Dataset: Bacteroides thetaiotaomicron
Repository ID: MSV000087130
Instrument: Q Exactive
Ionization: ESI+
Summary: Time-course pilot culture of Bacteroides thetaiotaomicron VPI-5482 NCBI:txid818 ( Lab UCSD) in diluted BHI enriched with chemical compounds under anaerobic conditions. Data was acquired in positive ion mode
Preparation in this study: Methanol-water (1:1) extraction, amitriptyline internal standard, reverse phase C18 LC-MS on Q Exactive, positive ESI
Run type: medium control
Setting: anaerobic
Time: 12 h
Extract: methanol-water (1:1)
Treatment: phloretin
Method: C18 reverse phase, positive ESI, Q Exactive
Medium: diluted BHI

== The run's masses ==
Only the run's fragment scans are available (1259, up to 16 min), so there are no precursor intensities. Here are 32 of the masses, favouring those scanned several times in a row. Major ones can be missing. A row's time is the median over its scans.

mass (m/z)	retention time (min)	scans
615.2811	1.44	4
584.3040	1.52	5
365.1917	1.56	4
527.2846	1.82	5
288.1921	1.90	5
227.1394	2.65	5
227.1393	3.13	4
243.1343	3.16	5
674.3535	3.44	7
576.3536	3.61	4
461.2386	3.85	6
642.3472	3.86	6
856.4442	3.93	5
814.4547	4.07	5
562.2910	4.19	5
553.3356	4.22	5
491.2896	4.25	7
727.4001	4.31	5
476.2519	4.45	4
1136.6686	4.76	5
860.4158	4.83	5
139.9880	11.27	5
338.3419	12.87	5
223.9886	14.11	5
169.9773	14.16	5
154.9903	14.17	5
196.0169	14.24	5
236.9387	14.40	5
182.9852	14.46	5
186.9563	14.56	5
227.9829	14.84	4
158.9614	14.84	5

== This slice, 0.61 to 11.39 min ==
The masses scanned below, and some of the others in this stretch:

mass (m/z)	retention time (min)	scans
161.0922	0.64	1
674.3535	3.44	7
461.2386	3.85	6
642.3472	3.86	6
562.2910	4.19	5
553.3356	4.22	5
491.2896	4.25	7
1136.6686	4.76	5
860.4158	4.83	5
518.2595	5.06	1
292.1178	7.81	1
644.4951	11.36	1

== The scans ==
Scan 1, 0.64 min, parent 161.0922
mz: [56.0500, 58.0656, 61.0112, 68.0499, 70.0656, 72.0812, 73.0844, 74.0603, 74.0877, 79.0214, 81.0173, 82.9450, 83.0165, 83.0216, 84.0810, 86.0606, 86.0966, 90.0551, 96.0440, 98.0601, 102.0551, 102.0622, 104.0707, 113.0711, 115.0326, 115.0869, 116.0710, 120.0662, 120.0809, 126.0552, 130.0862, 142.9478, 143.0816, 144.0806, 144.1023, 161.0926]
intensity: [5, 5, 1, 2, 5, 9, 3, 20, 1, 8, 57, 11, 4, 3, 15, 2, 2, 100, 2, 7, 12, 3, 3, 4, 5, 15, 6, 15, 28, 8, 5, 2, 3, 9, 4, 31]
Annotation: Ion C6H13N2O3+, likely [M+H]+ of C6H12N2O3; structure open.
Peaks:
- 56.0500 C3H6N+
- 58.0656 C3H8N+
- 70.0656 C4H8N+ (loss of C2H5NO3)
- 72.0812 C4H10N+ (loss of C2H3NO3)
- 74.0603 C3H8NO+ (loss of C3H5NO2)
- 84.0810 C5H10N+ (loss of CH3NO3)
- 90.0551 C3H8NO2+ (loss of C3H5NO)
- 98.0601 C5H8NO+ (loss of CH5NO2)
- 102.0551 C4H8NO2+ (loss of C2H5NO)
- 113.0711 C5H9N2O+ (loss of CH4O2)
- 115.0869 C5H11N2O+ (loss of CH2O2)
- 116.0710 C5H10NO2+ (loss of CH3NO)
- 120.0662 C4H10NO3+ (loss of C2H3N)
- 126.0552 C6H8NO2+ (loss of H2O + NH3)
- 161.0926 C6H13N2O3+ precursor
Chance of each structure for C6H12N2O3 [M+H]+:
- alanyl-L-alanine, CC(N)C(=O)NC(C)C(=O)O: 28%
- something else: 72%

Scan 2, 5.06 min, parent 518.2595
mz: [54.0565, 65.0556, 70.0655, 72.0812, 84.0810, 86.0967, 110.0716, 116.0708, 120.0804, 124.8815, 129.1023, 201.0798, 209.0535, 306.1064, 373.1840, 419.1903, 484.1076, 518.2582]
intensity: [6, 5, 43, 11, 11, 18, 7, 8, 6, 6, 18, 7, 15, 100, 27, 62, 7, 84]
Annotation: Ion C23H37N5NaO7+, likely [M+Na]+ of C23H37N5O7; structure open. Likely class: Polypeptides.
Peaks:
- 70.0655 C4H8N+
- 72.0812 C4H10N+
- 84.0810 C5H10N+
- 86.0967 C5H12N+
- 110.0716 C5H8N3+
- 116.0708 C5H10NO2+
- 120.0804 C8H10N+
- 129.1023 C6H13N2O+
- 209.0535 C7H10N2NaO4+
- 306.1064 C12H17N3NaO5+
- 373.1840 C17H26N4NaO4+
- 419.1903 C18H28N4NaO6+ (loss of C5H9NO)
- 518.2582 C23H37N5NaO7+ precursor
Chance of each structure for C23H37N5O7 [M+Na]+:
- CCC(C)C(NC(=O)C1CCCN1C(=O)CNC(=O)C1CCC(=O)N1)C(=O)NC(C(=O)O)C(C)C (in silico): 15%
- CC(C)CC(NC(=O)C1CCCN1C(=O)CNC(=O)C1CCC(=O)N1)C(=O)NC(C(=O)O)C(C)C (in silico): 7%
- something else: 78%

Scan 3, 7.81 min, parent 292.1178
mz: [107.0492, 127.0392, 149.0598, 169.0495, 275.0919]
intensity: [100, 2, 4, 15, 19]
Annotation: Ion formula probably C15H18NO5+.
Peaks:
- 107.0492 C7H7O+
- 169.0495 C8H9O4+
- 275.0919 C15H15O5+ (loss of NH3)

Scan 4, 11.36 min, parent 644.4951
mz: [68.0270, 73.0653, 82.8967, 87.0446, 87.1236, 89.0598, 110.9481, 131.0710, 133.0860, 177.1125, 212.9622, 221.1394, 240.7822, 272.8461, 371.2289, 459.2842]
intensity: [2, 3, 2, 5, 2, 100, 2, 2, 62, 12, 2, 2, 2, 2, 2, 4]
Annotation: Ion C32H70NO11+, likely [M+NH4]+ of C32H66O11; structure open. Likely class: Organooxygen compounds.
Peaks:
- 87.0446 C4H7O2+
- 89.0598 C4H9O2+
- 133.0860 C6H13O3+
- 177.1125 C8H17O4+
Chance of each structure for C32H66O11 [M+NH4]+:
- CCCCCCCCCCCCOCCOCCOCCOCCOCCOCCOCCOCCOCCOCCO: 37%
- CC(C)CC(C)CC(CC(C)C)OCCOCCOCCOCCOCCOCCOCCOCCOCCOCCO: 6%
- CCCCCCCCCCC(C)OCCOCCOCCOCCOCCOCCOCCOCCOCCOCCO (in silico): 4%
- something else: 53%

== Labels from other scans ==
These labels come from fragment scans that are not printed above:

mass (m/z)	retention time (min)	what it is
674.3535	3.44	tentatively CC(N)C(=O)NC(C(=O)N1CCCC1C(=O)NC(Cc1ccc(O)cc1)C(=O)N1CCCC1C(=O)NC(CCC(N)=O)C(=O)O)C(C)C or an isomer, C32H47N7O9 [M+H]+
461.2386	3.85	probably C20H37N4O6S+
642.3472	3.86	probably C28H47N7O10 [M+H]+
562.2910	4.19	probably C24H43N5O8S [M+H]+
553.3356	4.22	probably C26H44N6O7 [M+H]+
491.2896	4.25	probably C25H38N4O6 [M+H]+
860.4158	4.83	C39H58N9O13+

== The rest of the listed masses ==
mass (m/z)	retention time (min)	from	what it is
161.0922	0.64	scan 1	probably C6H12N2O3 [M+H]+
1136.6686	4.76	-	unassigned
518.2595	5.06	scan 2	probably C23H37N5O7 [M+Na]+
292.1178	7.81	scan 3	tentatively C15H18NO5+
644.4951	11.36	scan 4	probably C32H66O11 [M+NH4]+, in a PEG-type series, so probably a contaminant